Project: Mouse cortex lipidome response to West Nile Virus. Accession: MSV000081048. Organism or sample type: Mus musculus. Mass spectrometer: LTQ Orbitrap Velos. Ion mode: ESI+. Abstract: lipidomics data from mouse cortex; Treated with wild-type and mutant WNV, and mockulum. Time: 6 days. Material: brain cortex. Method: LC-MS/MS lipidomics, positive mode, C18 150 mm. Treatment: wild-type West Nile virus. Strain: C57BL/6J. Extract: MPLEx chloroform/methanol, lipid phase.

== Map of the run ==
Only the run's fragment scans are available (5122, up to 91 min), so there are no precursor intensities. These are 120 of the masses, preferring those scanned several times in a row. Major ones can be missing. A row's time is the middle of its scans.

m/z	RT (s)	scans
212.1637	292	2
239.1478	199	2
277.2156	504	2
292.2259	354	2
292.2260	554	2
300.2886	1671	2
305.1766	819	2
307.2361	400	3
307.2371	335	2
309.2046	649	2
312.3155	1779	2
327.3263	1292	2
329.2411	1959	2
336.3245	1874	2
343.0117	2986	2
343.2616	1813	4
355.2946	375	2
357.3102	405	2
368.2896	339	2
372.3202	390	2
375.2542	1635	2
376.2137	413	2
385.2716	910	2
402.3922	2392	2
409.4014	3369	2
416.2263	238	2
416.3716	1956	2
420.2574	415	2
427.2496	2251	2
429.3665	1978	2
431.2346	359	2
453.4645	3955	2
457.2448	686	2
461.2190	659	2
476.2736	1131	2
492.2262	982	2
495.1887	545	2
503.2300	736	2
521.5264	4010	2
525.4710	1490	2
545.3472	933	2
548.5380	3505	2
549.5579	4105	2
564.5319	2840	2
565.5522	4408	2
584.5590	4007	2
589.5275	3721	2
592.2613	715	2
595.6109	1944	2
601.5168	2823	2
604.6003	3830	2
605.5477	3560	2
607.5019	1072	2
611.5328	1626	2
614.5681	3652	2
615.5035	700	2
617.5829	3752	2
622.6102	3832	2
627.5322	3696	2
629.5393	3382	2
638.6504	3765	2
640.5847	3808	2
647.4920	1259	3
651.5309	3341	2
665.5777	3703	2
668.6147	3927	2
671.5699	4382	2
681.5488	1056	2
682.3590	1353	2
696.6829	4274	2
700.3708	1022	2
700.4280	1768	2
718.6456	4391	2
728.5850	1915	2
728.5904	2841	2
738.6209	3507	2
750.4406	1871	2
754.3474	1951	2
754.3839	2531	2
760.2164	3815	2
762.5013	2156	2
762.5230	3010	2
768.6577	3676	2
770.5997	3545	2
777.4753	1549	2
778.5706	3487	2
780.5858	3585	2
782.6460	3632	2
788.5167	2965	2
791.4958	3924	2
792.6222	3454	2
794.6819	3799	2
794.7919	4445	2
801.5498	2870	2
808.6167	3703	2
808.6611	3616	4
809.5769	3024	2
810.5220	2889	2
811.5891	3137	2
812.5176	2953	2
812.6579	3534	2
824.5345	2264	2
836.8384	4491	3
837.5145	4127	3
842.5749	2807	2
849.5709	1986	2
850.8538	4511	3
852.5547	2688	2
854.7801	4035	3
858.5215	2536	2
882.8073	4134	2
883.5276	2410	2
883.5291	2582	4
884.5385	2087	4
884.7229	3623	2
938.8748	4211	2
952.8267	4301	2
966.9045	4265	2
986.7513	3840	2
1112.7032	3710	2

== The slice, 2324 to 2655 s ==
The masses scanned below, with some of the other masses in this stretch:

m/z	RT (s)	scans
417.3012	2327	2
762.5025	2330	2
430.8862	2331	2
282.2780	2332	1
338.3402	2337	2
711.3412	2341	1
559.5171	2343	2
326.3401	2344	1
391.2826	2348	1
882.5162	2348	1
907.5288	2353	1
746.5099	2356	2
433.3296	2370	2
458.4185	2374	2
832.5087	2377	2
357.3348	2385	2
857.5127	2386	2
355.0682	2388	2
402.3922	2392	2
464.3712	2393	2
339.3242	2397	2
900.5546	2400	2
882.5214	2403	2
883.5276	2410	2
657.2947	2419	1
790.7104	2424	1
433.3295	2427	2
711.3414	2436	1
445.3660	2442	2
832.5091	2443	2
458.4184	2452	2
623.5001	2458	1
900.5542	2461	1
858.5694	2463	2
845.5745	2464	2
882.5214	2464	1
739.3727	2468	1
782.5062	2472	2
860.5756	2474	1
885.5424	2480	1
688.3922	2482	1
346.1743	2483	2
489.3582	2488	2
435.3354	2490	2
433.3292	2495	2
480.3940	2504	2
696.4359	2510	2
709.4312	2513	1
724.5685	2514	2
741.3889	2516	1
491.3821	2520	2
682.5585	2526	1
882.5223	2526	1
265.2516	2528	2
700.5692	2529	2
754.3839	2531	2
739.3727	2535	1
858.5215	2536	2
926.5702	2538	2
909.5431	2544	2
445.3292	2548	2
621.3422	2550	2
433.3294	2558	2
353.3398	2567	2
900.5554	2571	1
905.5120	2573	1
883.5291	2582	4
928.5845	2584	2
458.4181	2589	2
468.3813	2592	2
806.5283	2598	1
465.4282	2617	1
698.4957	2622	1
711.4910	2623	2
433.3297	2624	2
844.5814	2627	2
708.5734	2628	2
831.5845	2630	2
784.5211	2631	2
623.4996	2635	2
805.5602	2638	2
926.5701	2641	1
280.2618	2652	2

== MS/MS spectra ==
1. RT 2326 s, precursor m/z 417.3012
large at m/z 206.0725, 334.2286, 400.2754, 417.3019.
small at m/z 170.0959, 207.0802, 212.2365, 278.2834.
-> Losses from the precursor: NH3 to 400.2754. Low-mass fragments fit 170.0959 C12H12N+. Ranked ion formulas (unconfirmed): C26H42ClN2+, score 0.45.

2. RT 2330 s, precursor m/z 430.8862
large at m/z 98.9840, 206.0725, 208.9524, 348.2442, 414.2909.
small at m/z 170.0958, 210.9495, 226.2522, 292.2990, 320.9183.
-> Likely inorganic or metal-containing ion. A better scan would help confirm this.

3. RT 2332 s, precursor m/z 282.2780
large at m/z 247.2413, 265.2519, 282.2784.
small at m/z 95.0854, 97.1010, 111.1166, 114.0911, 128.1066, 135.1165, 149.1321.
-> A weak lead: FA 18:1 amide, C18H35NO, [M+H]+.
Peak assignments:
- 95.0854 C7H11+ (C11H25NO lost)
- 97.1010 C7H13+ (C11H23NO lost)
- 111.1166 C8H15+ (C10H21NO lost)
- 114.0911 C6H12NO+ (C12H24 lost)
- 128.1066 C7H14NO+ (C11H22 lost)
- 135.1165 C10H15+
- 149.1321 C11H17+
- 247.2413 C18H31+ (H2O + NH3 lost)
- 265.2519 C18H33O+ (NH3 lost)
- 282.2784 C18H36NO+ (precursor)

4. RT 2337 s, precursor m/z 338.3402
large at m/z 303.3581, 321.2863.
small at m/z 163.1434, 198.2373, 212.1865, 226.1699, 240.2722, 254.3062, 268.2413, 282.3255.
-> The ion is C22H44NO+. A better scan would help confirm this. Some main peaks are unassigned, so the spectrum may be mixed.

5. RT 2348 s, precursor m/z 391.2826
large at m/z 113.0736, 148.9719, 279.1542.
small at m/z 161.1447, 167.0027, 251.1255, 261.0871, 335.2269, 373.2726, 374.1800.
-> Ion C24H39O4+, likely [M+H]+ of C24H38O4; structure open. Some main peaks are unassigned, so the spectrum may be mixed.

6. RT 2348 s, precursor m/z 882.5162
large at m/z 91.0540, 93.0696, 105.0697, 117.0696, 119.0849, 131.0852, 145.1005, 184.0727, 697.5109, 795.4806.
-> Low-mass fragments fit 145.1005 C11H13+, 131.0852 C10H11+, 119.0849 C9H11+, 117.0696 C9H9+, 105.0697 C8H9+, 93.0696 C7H9+, 91.0540 C7H7+. Possible markers: 91.0540 (benzyl or tropylium).

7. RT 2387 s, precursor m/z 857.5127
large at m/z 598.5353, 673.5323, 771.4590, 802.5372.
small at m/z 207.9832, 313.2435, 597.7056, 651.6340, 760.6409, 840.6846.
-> Ion formula probably C45H78O13P+. A better scan would help confirm this.

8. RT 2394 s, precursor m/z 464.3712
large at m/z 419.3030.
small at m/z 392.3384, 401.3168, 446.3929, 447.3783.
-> The ion is C28H50NO4+. A better scan would help confirm this.

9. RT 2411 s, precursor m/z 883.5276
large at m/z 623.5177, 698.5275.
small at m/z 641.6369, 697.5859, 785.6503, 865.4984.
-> The ion is C47H80O13P+. A better scan would help confirm this.

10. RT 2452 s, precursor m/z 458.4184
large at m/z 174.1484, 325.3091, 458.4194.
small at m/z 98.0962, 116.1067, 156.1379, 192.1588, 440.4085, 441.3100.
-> Ion C27H56NO4+, likely [M+H]+ of C27H55NO4; structure open. Class: Fatty Acyls.
Peak assignments:
- 98.0962 C6H12N+
- 156.1379 C9H18NO+
- 174.1484 C9H20NO2+
- 325.3091 C21H41O2+ (C6H15NO2 lost)
- 440.4085 C27H54NO3+ (H2O lost)
- 458.4194 C27H56NO4+ (precursor)
Ranked candidates for C27H55NO4 [M+H]+:
- CCCCCCCCCCCCCCCCCC(=O)OC(C)CN(CC(C)O)CC(C)O (in silico), p=10%
- something else, p=90%

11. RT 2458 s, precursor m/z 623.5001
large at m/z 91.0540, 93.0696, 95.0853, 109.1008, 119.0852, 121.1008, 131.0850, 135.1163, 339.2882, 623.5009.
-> Ion C41H67O4+, likely [M+H-H2O]+ of C41H68O5; structure open. Class: Glycerolipids.
Peak assignments:
- 91.0540 C7H7+
- 93.0696 C7H9+
- 95.0853 C7H11+
- 109.1008 C8H13+
- 119.0852 C9H11+
- 121.1008 C9H13+
- 131.0850 C10H11+
- 135.1163 C10H15+
- 339.2882 C21H39O3+
- 623.5009 C41H67O4+ (precursor)

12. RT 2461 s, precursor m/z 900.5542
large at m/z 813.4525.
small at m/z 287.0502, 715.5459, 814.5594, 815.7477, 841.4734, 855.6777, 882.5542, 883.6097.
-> Likely the lipid PI 38:6 (C47H79O13P, [M+NH4]+). Another ion of the same compound would help confirm this.
Peak assignments:
- 813.4525 C42H70O13P+ (C5H13N lost)
- 814.5594 C44H81NO10P+ (C3H2O3 lost)

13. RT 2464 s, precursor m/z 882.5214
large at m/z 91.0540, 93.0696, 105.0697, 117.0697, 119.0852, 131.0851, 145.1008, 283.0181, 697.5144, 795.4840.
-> Fragments are those of a phosphatidylserine. Mass fits PS 44:11, C50H76NO10P, as [M+H]+.
Peak assignments:
- 91.0540 C7H7+
- 93.0696 C7H9+
- 105.0697 C8H9+
- 117.0697 C9H9+
- 119.0852 C9H11+
- 131.0851 C10H11+
- 145.1008 C11H13+

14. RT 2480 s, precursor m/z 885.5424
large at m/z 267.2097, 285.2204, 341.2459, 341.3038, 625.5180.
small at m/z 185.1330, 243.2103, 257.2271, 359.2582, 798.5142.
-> Ion C47H82O13P+, likely [M+H]+ of C47H81O13P; structure open. Class: Glycerophospholipids.
Peak assignments:
- 185.1330 C14H17+
- 243.2103 C18H27+
- 267.2097 C20H27+
- 285.2204 C20H29O+
- 341.3038 C21H41O3+
- 359.2582 C23H35O3+

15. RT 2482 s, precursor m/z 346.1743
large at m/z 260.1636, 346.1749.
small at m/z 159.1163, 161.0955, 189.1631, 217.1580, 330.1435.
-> Ranked ion formulas (unconfirmed): C18H24N3O4+, score 0.89. Top candidate: [M+H]+ of C18H23N3O4. If C18H24N3O4+: peaks explained: 330.1435 C17H20N3O4+, 260.1636 C16H22NO2+, 217.1580 C15H21O+, 161.0955 C11H13O+, 159.1163 C12H15+.

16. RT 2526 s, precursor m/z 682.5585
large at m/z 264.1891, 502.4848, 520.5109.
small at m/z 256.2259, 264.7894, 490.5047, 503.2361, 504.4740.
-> Ion formula probably C40H76NO7+. A better scan would help confirm this.

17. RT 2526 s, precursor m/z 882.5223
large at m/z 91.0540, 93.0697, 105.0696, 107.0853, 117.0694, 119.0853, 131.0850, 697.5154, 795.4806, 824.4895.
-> Fragments are those of a phosphatidylserine. Mass fits PS 44:11, C50H76NO10P, as [M+H]+.
Peak assignments:
- 91.0540 C7H7+
- 93.0697 C7H9+
- 105.0696 C8H9+
- 107.0853 C8H11+
- 117.0694 C9H9+
- 119.0853 C9H11+
- 131.0850 C10H11+

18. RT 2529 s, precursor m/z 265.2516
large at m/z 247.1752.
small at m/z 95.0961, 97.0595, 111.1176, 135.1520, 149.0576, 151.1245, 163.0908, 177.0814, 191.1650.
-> Ion formula probably C18H33O+. Another ion of the same compound would help confirm this. Some main peaks are unassigned, so the spectrum may be mixed.

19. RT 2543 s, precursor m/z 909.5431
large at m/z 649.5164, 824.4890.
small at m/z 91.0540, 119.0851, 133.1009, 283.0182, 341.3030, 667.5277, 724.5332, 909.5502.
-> Likely the lipid PI 40:7 (C49H81O13P, [M+H]+).
Peak assignments:
- 91.0540 C7H7+
- 119.0851 C9H11+
- 133.1009 C10H13+
- 341.3030 C21H41O3+
- 909.5502 C49H82O13P+ (precursor)

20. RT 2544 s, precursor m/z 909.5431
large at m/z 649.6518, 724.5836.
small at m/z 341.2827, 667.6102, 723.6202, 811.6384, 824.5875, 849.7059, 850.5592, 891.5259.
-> Ion formula probably C49H82O13P+. A better scan would help confirm this.

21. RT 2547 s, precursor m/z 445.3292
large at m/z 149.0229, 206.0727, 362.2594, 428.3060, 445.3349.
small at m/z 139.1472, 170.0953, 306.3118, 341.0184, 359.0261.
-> Likely siloxane background ion. A better scan would help confirm this.

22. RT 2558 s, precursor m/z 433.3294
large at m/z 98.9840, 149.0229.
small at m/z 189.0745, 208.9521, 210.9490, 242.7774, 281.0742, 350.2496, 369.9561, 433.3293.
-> Ion formula probably C27H45O4+. Some main peaks are unassigned, so the spectrum may be mixed.

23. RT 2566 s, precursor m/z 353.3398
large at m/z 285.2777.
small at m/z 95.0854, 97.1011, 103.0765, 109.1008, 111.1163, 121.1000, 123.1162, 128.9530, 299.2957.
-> Ion C23H45O2+, likely [M+H]+ of C23H44O2; structure open.
Peak assignments:
- 95.0854 C7H11+
- 97.1011 C7H13+
- 109.1008 C8H13+
- 111.1163 C8H15+
- 121.1000 C9H13+
- 123.1162 C9H15+
- 285.2777 C18H37O2+ (C5H8 lost)

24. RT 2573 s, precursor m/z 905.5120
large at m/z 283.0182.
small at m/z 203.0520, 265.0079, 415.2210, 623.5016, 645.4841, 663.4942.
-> [M+Na]+ of PI 38:6, C47H79O13P.
Peak assignments:
- 265.0079 C6H11NaO8P+
- 283.0182 C6H13NaO9P+

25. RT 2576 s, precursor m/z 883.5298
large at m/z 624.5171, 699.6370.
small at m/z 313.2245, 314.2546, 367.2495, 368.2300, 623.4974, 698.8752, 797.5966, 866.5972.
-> Ion formula probably C47H80O13P+. A better scan would help confirm this.

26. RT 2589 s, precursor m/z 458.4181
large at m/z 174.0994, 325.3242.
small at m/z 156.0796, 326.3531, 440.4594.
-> The ion is C27H56NO4+. A better scan would help confirm this. Some main peaks are unassigned, so the spectrum may be mixed.

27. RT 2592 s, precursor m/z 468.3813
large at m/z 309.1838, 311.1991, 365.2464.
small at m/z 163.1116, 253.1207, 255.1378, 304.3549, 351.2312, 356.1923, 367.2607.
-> Ranked ion formulas (unconfirmed): C31H50NO2+, score 0.26.

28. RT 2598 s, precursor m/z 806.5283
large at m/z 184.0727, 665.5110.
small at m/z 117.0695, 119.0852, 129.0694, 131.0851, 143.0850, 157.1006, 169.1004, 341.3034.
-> The ion is C45H77NO9P+.
Peak assignments:
- 117.0695 C9H9+
- 119.0852 C9H11+
- 129.0694 C10H9+
- 131.0851 C10H11+
- 143.0850 C11H11+
- 157.1006 C12H13+
- 169.1004 C13H13+
- 184.0727 C5H15NO4P+
- 341.3034 C21H41O3+

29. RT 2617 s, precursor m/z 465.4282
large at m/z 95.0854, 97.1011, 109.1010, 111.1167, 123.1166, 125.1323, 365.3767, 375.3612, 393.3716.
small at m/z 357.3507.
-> Ion formula probably C30H57O3+.
Peak assignments:
- 95.0854 C7H11+
- 97.1011 C7H13+
- 109.1010 C8H13+
- 111.1167 C8H15+
- 123.1166 C9H15+
- 125.1323 C9H17+
- 365.3767 C25H49O+ (C5H8O2 lost)
- 375.3612 C26H47O+ (C4H10O2 lost)
- 393.3716 C26H49O2+ (C4H8O lost)

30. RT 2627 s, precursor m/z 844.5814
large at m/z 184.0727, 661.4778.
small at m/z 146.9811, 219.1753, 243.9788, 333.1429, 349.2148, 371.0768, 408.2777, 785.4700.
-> Ion formula probably C49H83NO8P+.
Peak assignments:
- 184.0727 C5H15NO4P+
- 349.2148 C24H29O2+
- 408.2777 C24H41O3P+•

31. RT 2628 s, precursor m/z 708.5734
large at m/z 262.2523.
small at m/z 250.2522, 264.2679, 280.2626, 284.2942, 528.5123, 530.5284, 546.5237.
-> Likely the lipid HexCer 36:2;O2 (C42H79NO8, [M+H-H2O]+).
Peak assignments:
- 250.2522 C17H32N+
- 262.2523 C18H32N+
- 264.2679 C18H34N+
- 280.2626 C18H34NO+
- 530.5284 C36H68NO+ (C6H10O6 lost)

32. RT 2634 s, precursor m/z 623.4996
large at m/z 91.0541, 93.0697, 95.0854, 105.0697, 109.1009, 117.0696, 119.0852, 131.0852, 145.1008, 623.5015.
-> Ion C41H67O4+, likely [M+H-H2O]+ of C41H68O5; structure open. Class: Glycerolipids.
Peak assignments:
- 91.0541 C7H7+
- 93.0697 C7H9+
- 95.0854 C7H11+
- 105.0697 C8H9+
- 109.1009 C8H13+
- 117.0696 C9H9+
- 119.0852 C9H11+
- 131.0852 C10H11+
- 145.1008 C11H13+
- 623.5015 C41H67O4+ (precursor)

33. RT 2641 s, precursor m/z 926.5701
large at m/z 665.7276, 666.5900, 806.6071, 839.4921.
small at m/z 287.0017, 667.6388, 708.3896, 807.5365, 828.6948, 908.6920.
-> Ion formula probably C49H85NO13P+.
Peak assignments:
- 287.0017 C10H7O10+
- 666.5900 C41H81NO3P+
- 667.6388 C46H83O2+
- 807.5365 C42H80O12P+ (C7H5NO lost)
- 839.4921 C44H74NO12P+•

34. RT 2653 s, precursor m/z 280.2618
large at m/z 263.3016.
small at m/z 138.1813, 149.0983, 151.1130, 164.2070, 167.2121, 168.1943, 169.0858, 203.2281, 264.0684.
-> Ion formula probably C18H34NO+. Some main peaks are unassigned, so the spectrum may be mixed.

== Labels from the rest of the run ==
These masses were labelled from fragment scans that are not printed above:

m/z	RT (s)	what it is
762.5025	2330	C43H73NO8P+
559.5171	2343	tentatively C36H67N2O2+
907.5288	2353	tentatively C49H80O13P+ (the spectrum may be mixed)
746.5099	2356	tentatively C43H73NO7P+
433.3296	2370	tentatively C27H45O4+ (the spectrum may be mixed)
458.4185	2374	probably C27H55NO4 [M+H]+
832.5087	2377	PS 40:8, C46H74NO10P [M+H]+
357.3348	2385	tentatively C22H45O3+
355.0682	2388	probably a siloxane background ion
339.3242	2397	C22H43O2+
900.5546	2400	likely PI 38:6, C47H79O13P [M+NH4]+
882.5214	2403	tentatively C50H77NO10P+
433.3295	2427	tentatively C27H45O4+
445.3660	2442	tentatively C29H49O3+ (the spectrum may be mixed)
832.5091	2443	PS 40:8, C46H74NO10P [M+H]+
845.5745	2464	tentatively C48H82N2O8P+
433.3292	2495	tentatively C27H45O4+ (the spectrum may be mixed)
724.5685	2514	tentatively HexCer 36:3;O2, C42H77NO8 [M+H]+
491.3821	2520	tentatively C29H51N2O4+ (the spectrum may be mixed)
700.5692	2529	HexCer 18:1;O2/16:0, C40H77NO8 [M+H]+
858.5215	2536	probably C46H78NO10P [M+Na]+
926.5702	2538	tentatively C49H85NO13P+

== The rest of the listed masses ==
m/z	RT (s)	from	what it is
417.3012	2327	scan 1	unassigned
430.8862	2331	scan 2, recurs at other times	probably an inorganic or metal-containing ion (perhaps background, or a peak's tail)
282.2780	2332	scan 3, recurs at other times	tentatively FA 18:1 amide, C18H35NO [M+H]+, usually a lab contaminant (perhaps background, or a peak's tail)
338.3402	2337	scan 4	probably C22H44NO+ (the spectrum may be mixed)
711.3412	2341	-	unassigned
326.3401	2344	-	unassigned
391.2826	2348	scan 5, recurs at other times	probably C24H38O4 [M+H]+ (the spectrum may be mixed) (perhaps background, or a peak's tail)
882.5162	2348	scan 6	unassigned
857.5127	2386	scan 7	tentatively C45H78O13P+
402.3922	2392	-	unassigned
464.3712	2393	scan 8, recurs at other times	probably C28H50NO4+ (perhaps background, or a peak's tail)
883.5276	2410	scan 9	probably C47H80O13P+
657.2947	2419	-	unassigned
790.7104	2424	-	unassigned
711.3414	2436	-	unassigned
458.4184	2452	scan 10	probably C27H55NO4 [M+H]+
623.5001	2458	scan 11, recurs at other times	probably C41H68O5 [M+H-H2O]+ (perhaps background, or a peak's tail)
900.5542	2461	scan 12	likely PI 38:6, C47H79O13P [M+NH4]+
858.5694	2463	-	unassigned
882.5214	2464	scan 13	PS 44:11, C50H76NO10P [M+H]+
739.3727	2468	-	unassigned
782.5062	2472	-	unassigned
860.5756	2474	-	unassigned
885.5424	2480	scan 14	probably C47H81O13P [M+H]+
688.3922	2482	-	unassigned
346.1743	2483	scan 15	unassigned
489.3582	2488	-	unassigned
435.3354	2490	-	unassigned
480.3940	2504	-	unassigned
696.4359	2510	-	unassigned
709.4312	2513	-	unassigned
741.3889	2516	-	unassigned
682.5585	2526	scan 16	tentatively C40H76NO7+
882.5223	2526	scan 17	PS 44:11, C50H76NO10P [M+H]+
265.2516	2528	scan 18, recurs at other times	tentatively C18H33O+ (the spectrum may be mixed) (perhaps background, or a peak's tail)
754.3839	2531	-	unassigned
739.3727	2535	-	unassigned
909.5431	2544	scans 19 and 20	likely PI 40:7, C49H81O13P [M+H]+
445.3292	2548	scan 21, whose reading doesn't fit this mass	unassigned
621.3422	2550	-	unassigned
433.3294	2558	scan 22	tentatively C27H45O4+ (the spectrum may be mixed)
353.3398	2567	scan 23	probably C23H44O2 [M+H]+
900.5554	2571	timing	probably [M+NH4]+ of the molecule that gives 905.5120 (PI 38:6)
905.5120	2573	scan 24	PI 38:6, C47H79O13P [M+Na]+
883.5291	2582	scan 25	tentatively C47H80O13P+
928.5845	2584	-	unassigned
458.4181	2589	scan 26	probably C27H56NO4+ (the spectrum may be mixed)
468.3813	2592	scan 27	unassigned
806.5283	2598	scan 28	C45H77NO9P+
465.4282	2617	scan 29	tentatively C30H57O3+
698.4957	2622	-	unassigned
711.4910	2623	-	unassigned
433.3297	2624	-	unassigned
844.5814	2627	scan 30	tentatively C49H83NO8P+
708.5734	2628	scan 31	likely HexCer 36:2;O2, C42H79NO8 [M+H-H2O]+
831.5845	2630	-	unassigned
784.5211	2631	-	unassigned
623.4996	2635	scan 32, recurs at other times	probably C41H68O5 [M+H-H2O]+ (perhaps background, or a peak's tail)
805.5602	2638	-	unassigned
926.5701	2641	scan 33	tentatively C49H85NO13P+
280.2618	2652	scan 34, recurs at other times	tentatively C18H34NO+ (the spectrum may be mixed) (perhaps background, or a peak's tail)

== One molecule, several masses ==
- At 2573 s, 2 masses probably come from one molecule, PI 38:6 (C47H79O13P): 905.5120 [M+Na]+ and 900.5554 [M+NH4]+.